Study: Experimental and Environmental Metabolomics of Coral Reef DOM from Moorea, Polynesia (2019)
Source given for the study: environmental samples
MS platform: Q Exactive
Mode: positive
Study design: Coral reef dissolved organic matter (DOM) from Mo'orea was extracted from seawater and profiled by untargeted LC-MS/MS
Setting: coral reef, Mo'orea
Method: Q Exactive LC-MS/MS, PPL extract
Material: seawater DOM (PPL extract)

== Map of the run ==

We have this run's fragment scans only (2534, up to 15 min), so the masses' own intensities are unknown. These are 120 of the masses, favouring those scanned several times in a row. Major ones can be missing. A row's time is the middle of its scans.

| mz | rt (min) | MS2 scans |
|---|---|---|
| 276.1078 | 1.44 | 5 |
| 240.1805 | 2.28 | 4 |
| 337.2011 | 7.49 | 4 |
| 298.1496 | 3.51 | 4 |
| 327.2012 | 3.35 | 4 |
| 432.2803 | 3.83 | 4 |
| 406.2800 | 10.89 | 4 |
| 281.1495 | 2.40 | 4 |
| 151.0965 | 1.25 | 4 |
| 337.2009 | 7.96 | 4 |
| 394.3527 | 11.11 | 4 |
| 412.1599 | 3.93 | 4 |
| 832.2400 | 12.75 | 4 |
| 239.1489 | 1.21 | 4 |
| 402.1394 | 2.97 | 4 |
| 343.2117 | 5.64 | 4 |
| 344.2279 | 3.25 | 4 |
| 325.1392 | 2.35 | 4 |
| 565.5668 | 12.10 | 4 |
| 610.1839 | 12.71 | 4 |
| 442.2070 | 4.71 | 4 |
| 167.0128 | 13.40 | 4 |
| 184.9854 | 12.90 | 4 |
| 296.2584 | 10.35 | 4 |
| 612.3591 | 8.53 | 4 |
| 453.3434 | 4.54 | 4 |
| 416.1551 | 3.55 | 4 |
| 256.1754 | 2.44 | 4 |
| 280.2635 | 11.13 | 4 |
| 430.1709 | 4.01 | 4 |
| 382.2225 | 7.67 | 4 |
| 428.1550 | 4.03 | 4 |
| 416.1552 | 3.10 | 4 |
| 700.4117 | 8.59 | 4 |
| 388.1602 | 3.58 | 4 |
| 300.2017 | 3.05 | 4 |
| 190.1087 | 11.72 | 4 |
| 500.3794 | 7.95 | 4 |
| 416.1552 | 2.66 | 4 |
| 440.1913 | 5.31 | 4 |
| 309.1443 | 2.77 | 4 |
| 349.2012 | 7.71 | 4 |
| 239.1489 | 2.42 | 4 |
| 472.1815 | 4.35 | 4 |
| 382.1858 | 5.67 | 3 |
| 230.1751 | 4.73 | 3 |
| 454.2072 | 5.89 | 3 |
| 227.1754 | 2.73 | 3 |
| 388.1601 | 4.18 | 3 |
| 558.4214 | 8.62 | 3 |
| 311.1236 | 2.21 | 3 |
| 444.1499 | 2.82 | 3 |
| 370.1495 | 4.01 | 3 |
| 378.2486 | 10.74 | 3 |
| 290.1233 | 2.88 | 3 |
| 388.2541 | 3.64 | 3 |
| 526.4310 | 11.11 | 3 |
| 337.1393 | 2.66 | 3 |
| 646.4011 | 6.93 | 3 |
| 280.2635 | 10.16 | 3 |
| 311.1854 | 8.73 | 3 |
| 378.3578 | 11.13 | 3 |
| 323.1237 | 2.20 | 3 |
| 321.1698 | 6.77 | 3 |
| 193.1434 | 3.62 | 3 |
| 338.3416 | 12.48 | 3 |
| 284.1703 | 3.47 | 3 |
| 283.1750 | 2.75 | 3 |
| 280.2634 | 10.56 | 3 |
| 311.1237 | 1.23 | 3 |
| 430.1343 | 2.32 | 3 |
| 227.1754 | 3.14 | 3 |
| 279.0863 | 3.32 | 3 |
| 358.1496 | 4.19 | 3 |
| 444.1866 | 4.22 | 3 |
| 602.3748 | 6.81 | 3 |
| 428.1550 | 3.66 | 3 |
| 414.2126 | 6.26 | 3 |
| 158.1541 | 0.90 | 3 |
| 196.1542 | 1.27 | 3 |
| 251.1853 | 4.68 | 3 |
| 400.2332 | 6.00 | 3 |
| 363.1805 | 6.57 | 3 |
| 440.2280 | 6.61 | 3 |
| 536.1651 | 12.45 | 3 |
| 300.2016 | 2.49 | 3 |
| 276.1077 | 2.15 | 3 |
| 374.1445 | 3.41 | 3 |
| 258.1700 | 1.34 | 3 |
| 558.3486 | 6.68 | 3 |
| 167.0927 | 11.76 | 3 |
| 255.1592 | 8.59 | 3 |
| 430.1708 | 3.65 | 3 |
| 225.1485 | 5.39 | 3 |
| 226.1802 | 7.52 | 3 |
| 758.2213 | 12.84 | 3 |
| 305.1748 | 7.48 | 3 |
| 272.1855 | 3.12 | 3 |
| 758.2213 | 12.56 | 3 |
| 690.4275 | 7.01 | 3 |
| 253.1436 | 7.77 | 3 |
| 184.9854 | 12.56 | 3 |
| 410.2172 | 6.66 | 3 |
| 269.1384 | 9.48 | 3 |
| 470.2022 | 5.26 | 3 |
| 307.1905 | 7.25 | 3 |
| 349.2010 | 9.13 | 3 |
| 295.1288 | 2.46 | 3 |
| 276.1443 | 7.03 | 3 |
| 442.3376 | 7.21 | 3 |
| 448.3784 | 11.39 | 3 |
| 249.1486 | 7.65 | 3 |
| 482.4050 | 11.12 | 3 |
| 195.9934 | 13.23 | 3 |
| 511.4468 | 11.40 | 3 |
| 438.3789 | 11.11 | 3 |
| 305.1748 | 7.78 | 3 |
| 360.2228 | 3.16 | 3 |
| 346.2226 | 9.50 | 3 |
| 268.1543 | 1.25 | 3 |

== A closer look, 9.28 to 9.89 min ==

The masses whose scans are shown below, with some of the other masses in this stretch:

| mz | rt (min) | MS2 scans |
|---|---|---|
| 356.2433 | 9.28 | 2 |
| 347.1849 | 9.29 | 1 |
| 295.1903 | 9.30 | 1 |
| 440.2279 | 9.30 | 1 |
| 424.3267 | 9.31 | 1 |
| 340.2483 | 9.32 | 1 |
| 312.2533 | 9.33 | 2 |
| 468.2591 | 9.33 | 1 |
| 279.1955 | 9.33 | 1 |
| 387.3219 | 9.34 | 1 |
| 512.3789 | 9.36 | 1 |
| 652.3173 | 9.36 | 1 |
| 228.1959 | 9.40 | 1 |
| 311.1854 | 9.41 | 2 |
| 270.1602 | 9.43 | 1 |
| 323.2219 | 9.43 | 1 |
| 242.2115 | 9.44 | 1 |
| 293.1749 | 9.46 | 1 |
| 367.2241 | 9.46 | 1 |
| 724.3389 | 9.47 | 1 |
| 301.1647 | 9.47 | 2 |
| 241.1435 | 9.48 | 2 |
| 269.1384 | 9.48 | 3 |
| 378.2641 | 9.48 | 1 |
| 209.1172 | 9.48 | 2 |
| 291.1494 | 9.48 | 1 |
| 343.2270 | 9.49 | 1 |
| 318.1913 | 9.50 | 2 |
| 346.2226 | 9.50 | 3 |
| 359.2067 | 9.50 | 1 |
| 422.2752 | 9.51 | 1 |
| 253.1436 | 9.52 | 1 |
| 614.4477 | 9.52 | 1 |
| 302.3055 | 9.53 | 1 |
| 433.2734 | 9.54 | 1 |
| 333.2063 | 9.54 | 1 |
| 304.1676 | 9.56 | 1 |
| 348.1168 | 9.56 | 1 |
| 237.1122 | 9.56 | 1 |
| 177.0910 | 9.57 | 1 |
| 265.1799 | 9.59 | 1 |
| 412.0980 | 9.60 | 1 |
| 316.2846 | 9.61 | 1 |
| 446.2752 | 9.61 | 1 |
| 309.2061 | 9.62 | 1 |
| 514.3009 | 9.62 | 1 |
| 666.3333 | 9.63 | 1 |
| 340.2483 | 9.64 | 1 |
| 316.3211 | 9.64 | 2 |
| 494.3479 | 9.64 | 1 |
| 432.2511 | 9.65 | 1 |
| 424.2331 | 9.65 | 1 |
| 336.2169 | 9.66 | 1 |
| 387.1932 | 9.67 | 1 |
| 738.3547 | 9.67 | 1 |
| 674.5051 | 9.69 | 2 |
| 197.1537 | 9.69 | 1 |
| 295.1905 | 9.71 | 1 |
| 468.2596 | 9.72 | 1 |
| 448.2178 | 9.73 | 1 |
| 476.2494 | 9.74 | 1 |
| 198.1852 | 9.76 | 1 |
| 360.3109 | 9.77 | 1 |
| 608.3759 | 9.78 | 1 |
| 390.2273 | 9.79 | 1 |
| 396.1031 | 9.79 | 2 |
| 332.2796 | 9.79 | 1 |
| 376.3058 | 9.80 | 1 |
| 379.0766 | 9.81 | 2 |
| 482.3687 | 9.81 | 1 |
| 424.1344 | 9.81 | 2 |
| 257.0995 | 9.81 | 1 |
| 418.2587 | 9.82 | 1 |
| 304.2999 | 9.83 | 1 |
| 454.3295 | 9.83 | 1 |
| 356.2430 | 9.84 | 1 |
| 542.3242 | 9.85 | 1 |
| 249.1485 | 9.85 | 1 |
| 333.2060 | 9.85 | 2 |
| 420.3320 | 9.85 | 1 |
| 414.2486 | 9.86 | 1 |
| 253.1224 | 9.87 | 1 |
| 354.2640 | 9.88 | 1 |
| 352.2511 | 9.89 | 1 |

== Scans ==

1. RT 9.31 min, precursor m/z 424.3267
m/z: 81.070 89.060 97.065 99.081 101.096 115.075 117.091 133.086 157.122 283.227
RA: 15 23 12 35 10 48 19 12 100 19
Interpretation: Assigned ions: 157.122 C9H17O2+, 115.075 C6H11O2+, 99.081 C6H11O+, 89.060 C4H9O2+. Ion C21H46NO7+, likely [M+NH4]+ of C21H42O7; structure open. Class: Organooxygen compounds.
Possible structures for C21H42O7 [M+NH4]+ (probability):
- C=CCOCC(C)OCC(C)OCC(C)OCC(C)OCC(C)OCC(C)O, p=41%
- not listed, p=59%

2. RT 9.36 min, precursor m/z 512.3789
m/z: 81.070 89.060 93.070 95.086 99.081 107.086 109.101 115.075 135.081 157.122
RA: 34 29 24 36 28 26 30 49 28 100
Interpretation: By mass alone: 157.122 C9H17O2+, 115.075 C6H11O2+, 109.101 C8H13+, 95.086 C7H11+, 81.070 C6H9+. Ranked ion formulas (unconfirmed): C25H54NO9+ 0.62. Top candidate: [M+NH4]+ of C25H50O9.

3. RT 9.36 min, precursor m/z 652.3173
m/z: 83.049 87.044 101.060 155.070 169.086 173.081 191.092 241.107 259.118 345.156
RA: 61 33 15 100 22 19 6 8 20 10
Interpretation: Ion C29H50NO15+, likely [M+NH4]+ of C29H46O15; structure open. Class: Carboxylic acids and derivatives.

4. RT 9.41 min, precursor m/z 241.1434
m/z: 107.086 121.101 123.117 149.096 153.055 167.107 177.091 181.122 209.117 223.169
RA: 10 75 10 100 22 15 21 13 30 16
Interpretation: Peaks explained: 209.117 C12H17O3+, 153.055 C8H9O3+, 149.096 C10H13O+, 121.101 C9H13+. Ion formula C13H21O4+; adduct and structure open.

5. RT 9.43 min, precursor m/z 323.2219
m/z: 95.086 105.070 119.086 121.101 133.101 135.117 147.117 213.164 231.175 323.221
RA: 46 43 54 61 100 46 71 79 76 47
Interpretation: Fragment formulas: 213.164 C16H21+, 133.101 C10H13+. Ion formula C19H31O4+; adduct and structure open.

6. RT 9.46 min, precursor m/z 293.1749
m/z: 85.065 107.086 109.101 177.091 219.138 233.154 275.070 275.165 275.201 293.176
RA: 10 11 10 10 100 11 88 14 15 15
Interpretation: Ion formula C17H25O4+; adduct and structure open.

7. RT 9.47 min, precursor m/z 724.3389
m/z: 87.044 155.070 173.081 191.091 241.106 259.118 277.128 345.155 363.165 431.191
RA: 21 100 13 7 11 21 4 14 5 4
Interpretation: Ion C32H54NO17+, likely [M+NH4]+ of C32H50O17; structure open.
Possible structures for C32H50O17 [M+NH4]+ (probability):
- CC(O)CC(=O)OC(C)CC(=O)OC(C)CC(=O)OC(C)CC(=O)OC(C)CC(=O)OC(C)CC(=O)OC(C)CC(=O)OC(C)CC(=O)O (in silico), p=24%
- not listed, p=76%

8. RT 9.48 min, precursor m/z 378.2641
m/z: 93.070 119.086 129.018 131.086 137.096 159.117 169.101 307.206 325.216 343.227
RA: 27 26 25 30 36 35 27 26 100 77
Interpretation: Tentative: Iloprost (C22H32O4, [M+NH4]+), C1C(O)C(C=CC(O)C(C)CC#CC)C2CC(=CCCCC(=O)O)CC12, or a close isomer.

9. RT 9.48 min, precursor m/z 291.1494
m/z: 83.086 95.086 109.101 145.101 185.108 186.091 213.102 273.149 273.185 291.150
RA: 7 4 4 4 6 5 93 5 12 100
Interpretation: Mass differences fit C6H6 to 213.102. Tentative composition C19H19N2O+.
Possible structures for C19H18N2O [M+H]+ (probability):
- Sorazinone B, Cc1nc(Cc2ccccc2)c(=O)[nH]c1Cc1ccccc1, p=38%
- not listed, p=62%

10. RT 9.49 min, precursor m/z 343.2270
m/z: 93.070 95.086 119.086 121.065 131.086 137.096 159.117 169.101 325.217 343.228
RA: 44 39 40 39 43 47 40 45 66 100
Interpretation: Elutes with scan 8, and together they fit one molecule, C22H32O4, as [M+NH4]+ there and [M+H-H2O]+ here. So this ion is probably C22H31O3+.

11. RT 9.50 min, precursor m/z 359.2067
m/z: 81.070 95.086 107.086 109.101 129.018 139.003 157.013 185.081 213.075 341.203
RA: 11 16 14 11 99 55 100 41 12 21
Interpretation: Assigned ions: 157.013 C6H5O5+, 129.018 C5H5O4+. Ion C18H31O7+, likely [M+H]+ of C18H30O7; structure open. Class: Carboxylic acids and derivatives.

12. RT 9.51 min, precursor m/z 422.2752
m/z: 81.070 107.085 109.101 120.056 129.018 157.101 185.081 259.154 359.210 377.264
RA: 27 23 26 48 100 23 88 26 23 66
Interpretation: Ion C20H40NO8+, likely [M+NH4]+ of C20H36O8; structure open.

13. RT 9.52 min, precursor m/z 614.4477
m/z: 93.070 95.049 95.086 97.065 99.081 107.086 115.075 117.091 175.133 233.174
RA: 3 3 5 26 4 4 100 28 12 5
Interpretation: Ion C30H64NO11+, likely [M+NH4]+ of C30H60O11; structure open. Class: Organooxygen compounds.
Possible structures for C30H60O11 [M+NH4]+ (probability):
- CC(O)COC(C)COC(C)COC(C)COC(C)COC(C)COC(C)COC(C)COC(C)COCC1CO1 (in silico), p=14%
- CC(CO)OCC(C)OCC(C)OCC(C)OCC(C)OCC(C)OCC(C)OCC(C)OCC(C)OCC1CO1 (in silico), p=3%
- not listed, p=83%

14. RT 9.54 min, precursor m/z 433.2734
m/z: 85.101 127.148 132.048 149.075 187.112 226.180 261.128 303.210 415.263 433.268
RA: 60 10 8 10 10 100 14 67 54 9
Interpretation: Assigned product ions: 303.210 C15H31N2O2S+, 226.180 C13H24NO2+. Ion C21H41N2O5S+, likely [M+H]+ of C21H40N2O5S; structure open.

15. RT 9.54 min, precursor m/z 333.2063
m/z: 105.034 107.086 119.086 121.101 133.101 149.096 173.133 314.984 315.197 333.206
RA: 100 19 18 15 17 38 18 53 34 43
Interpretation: Assigned product ions: 315.197 C20H27O3+, 173.133 C13H17+, 149.096 C10H13O+, 119.086 C9H11+, 107.086 C8H11+, 105.034 C7H5O+. Ion formula C20H29O4+; adduct and structure open.

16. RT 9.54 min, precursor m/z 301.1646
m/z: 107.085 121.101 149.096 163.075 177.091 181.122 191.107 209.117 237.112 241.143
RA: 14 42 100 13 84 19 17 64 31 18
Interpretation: Ion C15H25O6+, likely [M+H]+ of C15H24O6; structure open.

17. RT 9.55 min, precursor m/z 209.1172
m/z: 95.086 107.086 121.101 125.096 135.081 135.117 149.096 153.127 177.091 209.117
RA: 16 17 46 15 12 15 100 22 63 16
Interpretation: Peaks explained: 177.091 C11H13O2+, 149.096 C10H13O+. Ion formula C12H17O3+; adduct and structure open.

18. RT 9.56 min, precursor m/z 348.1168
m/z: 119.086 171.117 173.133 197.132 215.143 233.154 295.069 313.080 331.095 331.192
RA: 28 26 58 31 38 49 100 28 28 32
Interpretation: Ion C15H27BrNO3+, likely [M+NH4]+ of C15H23BrO3; structure open.

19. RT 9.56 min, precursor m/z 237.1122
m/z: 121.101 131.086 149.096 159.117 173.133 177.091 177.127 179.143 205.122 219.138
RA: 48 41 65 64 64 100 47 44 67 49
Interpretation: Ion formula C13H17O4+; adduct and structure open.

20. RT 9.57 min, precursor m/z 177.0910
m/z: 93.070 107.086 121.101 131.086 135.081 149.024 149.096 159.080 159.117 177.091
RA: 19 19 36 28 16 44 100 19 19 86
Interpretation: Fragment formulas: 149.096 C10H13O+, 121.101 C9H13+. Ion formula C11H13O2+; adduct and structure open.

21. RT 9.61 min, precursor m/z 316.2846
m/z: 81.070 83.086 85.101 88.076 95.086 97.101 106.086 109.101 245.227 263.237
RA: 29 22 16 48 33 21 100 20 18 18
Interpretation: Fragments: 263.237 C18H31O+, 109.101 C8H13+, 97.101 C7H13+, 95.086 C7H11+, 83.086 C6H11+, 81.070 C6H9+. Ion formula C18H38NO3+; adduct and structure open.

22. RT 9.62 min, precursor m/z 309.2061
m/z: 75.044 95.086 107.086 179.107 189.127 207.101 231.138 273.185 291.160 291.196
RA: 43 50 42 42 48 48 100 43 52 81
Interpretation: Assigned ions: 291.196 C18H27O3+, 231.138 C15H19O2+. Ion formula C18H29O4+; adduct and structure open.

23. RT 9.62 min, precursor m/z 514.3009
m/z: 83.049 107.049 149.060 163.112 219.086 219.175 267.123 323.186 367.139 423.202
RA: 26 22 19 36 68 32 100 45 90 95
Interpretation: Ion C26H44NO9+, likely [M+NH4]+ of C26H40O9; structure open. Class: Benzene and substituted derivatives.
Possible structures for C26H40O9 [M+NH4]+ (probability):
- CC(C)(C)c1cc(CCC(=O)OCC(CO)(CO)COC(=O)CCC(=O)O)cc(C(C)(C)C)c1O (in silico), p=17%
- not listed, p=83%

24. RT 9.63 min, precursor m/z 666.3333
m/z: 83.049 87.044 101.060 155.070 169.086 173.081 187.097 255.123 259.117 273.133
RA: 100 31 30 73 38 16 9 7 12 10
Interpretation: Fragment formulas: 169.086 C9H13O3+, 155.070 C8H11O3+, 83.049 C5H7O+. Ion C30H52NO15+, likely [M+NH4]+ of C30H48O15; structure open. Class: Carboxylic acids and derivatives.

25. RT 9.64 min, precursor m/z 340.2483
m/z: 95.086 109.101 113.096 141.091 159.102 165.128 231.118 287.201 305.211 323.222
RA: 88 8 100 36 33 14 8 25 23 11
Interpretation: Ion C19H34NO4+, likely [M+NH4]+ of C19H30O4; structure open.

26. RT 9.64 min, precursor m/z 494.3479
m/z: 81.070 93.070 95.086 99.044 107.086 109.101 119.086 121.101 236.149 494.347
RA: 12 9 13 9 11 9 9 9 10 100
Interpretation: Lipid: LDGTS 18:4 (C28H47NO6, [M+H]+). Double-bond position and branching are not determined.

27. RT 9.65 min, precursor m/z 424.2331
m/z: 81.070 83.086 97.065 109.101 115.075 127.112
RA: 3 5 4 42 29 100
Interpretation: Tentative composition C22H34NO7+.

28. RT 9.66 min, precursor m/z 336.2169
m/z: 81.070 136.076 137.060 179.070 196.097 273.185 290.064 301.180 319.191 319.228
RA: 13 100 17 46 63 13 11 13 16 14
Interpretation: Peaks explained: 196.097 C10H14NO3+, 179.070 C10H11O3+, 136.076 C8H10NO+. Ion formula C19H30NO4+; adduct and structure open. Class: Carboxylic acids and derivatives.

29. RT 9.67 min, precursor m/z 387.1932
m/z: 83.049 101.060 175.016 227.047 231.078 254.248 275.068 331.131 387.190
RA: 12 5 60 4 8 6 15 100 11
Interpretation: Mass differences fit C4H8 to 331.131. Ion C21H27N2O5+, likely [M+H]+ of C21H26N2O5; structure open.

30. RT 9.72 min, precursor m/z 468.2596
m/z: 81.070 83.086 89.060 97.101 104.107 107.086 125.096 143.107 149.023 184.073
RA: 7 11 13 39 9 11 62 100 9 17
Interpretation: Fragment formulas: 143.107 C8H15O2+, 125.096 C8H13O+, 97.101 C7H13+. Tentative composition C24H38NO8+.

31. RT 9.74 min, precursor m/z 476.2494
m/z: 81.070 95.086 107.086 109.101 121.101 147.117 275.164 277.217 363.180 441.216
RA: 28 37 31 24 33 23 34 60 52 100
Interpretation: By mass alone: 121.101 C9H13+, 109.101 C8H13+, 107.086 C8H11+, 95.086 C7H11+, 81.070 C6H9+.

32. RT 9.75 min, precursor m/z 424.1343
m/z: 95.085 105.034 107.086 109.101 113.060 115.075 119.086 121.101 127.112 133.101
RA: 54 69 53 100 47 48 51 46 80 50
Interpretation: By mass alone: 127.112 C8H15O+, 119.086 C9H11+, 109.101 C8H13+, 107.086 C8H11+, 95.085 C7H11+. Ranked ion formulas (unconfirmed): C30H18NO2+ 0.17.

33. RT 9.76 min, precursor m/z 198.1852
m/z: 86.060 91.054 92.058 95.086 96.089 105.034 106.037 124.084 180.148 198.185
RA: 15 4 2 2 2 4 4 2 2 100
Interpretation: Assigned ions: 95.086 C7H11+, 91.054 C7H7+, 86.060 C4H8NO+. Tentative composition C12H24NO+.

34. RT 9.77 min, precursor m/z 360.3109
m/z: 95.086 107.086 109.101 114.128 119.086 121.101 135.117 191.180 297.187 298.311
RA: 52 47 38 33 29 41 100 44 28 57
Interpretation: Tentative composition C20H42NO4+. This scan alone may not settle the call.

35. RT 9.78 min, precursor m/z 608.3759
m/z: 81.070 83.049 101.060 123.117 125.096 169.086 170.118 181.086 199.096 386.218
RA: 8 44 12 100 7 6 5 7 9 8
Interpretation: By mass alone: 125.096 C8H13O+, 123.117 C9H15+, 101.060 C5H9O2+, 83.049 C5H7O+, 81.070 C6H9+.

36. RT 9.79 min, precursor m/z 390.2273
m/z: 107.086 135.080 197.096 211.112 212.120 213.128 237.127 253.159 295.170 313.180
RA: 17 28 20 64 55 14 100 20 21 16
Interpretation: Ion C22H32NO5+, likely [M+NH4]+ of C22H28O5; structure open.

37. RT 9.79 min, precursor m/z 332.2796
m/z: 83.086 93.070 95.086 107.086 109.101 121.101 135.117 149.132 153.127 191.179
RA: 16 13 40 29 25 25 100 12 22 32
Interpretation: Ion C18H38NO4+, likely [M+NH4]+ of C18H34O4; structure open.
Possible structures for C18H34O4 [M+NH4]+ (probability):
- CC(C)CC(C)(C#CC(C)(CC(C)C)OCCO)OCCO, p=29%
- not listed, p=71%

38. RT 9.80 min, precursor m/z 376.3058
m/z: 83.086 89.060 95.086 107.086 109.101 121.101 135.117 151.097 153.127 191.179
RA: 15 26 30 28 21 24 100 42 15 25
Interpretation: Fragment formulas: 151.097 C6H15O4+, 135.117 C10H15+, 107.086 C8H11+, 95.086 C7H11+. Ion C20H42NO5+, likely [M+NH4]+ of C20H38O5; structure open.

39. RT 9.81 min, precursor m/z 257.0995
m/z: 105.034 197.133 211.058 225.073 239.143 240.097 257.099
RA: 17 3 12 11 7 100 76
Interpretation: Mass differences fit CH4O to 225.073, C2H6O to 211.058. Ion C16H17OS+, likely [M+H]+ of C16H16OS; structure open.
Possible structures for C16H16OS [M+H]+ (probability):
- 3-ethyl-8-methyl-6H-benzo[c]thiochromene 5-oxide, CCc1ccc2c(c1)S(=O)Cc1cc(C)ccc1-2, p=4%
- 2,9,9-trimethylthioxanthene 10-oxide, Cc1ccc2c(c1)C(C)(C)c1ccccc1S2=O, p=3%
- CCc1ccc2c(c1)S(=O)c1cc(CC)ccc1-2 (in silico), p=3%
- not listed, p=90%

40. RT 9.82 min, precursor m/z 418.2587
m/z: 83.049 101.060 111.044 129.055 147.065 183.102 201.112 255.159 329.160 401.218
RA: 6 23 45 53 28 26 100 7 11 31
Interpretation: Tentative composition C24H36NO5+.

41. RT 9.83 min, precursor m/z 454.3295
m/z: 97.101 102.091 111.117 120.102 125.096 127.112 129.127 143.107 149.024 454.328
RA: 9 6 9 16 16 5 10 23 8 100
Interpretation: Ion C22H49NO6P+, likely [M+H]+ of C22H48NO6P; structure open. Class: Glycerophospholipids. This scan alone may not settle the call.

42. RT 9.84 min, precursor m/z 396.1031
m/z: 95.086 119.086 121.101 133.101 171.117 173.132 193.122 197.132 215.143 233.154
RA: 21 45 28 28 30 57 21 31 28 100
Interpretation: By mass alone: 173.132 C13H17+, 171.117 C13H15+, 133.101 C10H13+, 121.101 C9H13+, 119.086 C9H11+. Ranked ion formulas (unconfirmed): C19H23ClNO4S+ 0.18.

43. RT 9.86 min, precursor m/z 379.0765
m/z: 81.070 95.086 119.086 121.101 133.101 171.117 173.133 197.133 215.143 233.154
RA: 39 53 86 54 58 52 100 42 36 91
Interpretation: By mass alone: 173.133 C13H17+, 133.101 C10H13+, 121.101 C9H13+, 119.086 C9H11+, 95.086 C7H11+.

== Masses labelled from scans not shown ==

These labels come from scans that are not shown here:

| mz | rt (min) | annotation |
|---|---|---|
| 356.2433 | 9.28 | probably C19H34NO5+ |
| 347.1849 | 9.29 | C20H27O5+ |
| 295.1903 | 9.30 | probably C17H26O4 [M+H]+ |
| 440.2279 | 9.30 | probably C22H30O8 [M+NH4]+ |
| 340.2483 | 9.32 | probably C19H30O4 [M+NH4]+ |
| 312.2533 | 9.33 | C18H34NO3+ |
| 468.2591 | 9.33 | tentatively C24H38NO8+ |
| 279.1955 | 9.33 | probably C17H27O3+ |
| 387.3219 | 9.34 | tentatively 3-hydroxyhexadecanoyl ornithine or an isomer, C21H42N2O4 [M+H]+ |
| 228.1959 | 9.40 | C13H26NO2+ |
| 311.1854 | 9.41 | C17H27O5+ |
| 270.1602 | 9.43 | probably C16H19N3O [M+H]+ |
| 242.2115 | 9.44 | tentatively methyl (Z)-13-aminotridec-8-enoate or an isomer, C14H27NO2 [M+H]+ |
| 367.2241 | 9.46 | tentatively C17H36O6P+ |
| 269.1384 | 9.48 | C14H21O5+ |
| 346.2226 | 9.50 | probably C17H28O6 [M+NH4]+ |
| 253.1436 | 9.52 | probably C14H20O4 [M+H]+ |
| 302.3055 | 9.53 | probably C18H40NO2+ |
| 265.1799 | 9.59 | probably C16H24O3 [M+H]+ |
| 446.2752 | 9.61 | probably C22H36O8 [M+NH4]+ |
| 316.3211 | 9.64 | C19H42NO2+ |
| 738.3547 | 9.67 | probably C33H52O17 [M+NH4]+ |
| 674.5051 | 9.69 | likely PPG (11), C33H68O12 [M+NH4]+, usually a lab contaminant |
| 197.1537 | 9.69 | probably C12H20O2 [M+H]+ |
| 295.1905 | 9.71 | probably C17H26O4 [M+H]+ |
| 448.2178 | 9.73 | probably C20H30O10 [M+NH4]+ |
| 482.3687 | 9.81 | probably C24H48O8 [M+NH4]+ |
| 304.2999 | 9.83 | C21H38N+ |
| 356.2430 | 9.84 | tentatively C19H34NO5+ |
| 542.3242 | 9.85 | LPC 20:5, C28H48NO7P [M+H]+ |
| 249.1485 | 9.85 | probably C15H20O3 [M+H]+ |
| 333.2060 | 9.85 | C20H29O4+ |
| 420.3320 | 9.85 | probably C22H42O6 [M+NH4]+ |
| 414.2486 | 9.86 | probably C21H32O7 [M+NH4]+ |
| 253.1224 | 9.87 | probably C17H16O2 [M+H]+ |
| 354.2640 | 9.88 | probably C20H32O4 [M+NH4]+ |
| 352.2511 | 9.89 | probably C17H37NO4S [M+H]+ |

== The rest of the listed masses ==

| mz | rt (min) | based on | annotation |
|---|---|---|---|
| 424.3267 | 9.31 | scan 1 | probably C21H42O7 [M+NH4]+ |
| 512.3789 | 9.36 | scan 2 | not assigned |
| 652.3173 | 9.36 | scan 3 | probably C29H46O15 [M+NH4]+ |
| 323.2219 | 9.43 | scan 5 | C19H31O4+ |
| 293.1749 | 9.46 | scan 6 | C17H25O4+ |
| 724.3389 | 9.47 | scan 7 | probably C32H50O17 [M+NH4]+ |
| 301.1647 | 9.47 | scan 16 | probably C15H24O6 [M+H]+ |
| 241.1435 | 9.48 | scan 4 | C13H21O4+ |
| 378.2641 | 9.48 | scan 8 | tentatively Iloprost or an isomer, C22H32O4 [M+NH4]+ |
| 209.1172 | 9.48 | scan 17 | C12H17O3+ |
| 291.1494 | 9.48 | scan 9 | tentatively C19H19N2O+ |
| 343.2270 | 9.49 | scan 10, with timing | probably [M+H-H2O]+ of the molecule that gives 378.2641 (tentatively Iloprost or an isomer) |
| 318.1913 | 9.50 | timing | probably [M+NH4]+ of the molecule that gives 301.1647 (C15H24O6) |
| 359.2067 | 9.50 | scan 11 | probably C18H30O7 [M+H]+ |
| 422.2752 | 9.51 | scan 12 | probably C20H36O8 [M+NH4]+ |
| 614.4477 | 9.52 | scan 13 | probably C30H60O11 [M+NH4]+ |
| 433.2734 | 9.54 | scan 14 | probably C21H40N2O5S [M+H]+ |
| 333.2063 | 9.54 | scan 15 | C20H29O4+ |
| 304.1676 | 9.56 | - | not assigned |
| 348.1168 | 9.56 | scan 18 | probably C15H23BrO3 [M+NH4]+ |
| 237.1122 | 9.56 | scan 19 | C13H17O4+ |
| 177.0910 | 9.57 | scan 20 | C11H13O2+ |
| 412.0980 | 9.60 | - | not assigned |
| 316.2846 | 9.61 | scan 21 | C18H38NO3+ |
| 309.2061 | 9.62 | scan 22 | C18H29O4+ |
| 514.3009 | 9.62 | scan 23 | probably C26H40O9 [M+NH4]+ |
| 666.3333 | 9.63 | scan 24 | probably C30H48O15 [M+NH4]+ |
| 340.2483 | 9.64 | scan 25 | probably C19H30O4 [M+NH4]+ |
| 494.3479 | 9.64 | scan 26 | LDGTS 18:4, C28H47NO6 [M+H]+ |
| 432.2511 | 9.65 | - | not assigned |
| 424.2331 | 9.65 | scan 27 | tentatively C22H34NO7+ |
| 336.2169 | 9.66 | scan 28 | C19H30NO4+ |
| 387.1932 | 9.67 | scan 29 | probably C21H26N2O5 [M+H]+ |
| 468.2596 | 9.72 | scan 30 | tentatively C24H38NO8+ |
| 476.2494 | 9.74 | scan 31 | not assigned |
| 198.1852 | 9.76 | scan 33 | tentatively C12H24NO+ |
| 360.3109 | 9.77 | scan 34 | tentatively C20H42NO4+ |
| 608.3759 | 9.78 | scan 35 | not assigned |
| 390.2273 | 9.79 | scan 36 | probably C22H28O5 [M+NH4]+ |
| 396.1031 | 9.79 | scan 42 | not assigned |
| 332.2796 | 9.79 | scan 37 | probably C18H34O4 [M+NH4]+ |
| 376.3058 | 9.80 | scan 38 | probably C20H38O5 [M+NH4]+ |
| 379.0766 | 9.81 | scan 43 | not assigned |
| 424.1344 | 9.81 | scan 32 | not assigned |
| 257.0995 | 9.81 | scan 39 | probably C16H16OS [M+H]+ |
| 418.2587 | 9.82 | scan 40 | tentatively C24H36NO5+ |
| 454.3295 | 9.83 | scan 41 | probably C22H48NO6P [M+H]+ |

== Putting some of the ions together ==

- At 9.47 min, 2 masses probably come from one molecule, C15H24O6: 301.1647 [M+H]+ and 318.1913 [M+NH4]+.
- At 9.48 min, 2 masses probably come from one molecule, tentatively Iloprost or an isomer (C22H32O4): 378.2641 [M+NH4]+ and 343.2270 [M+H-H2O]+.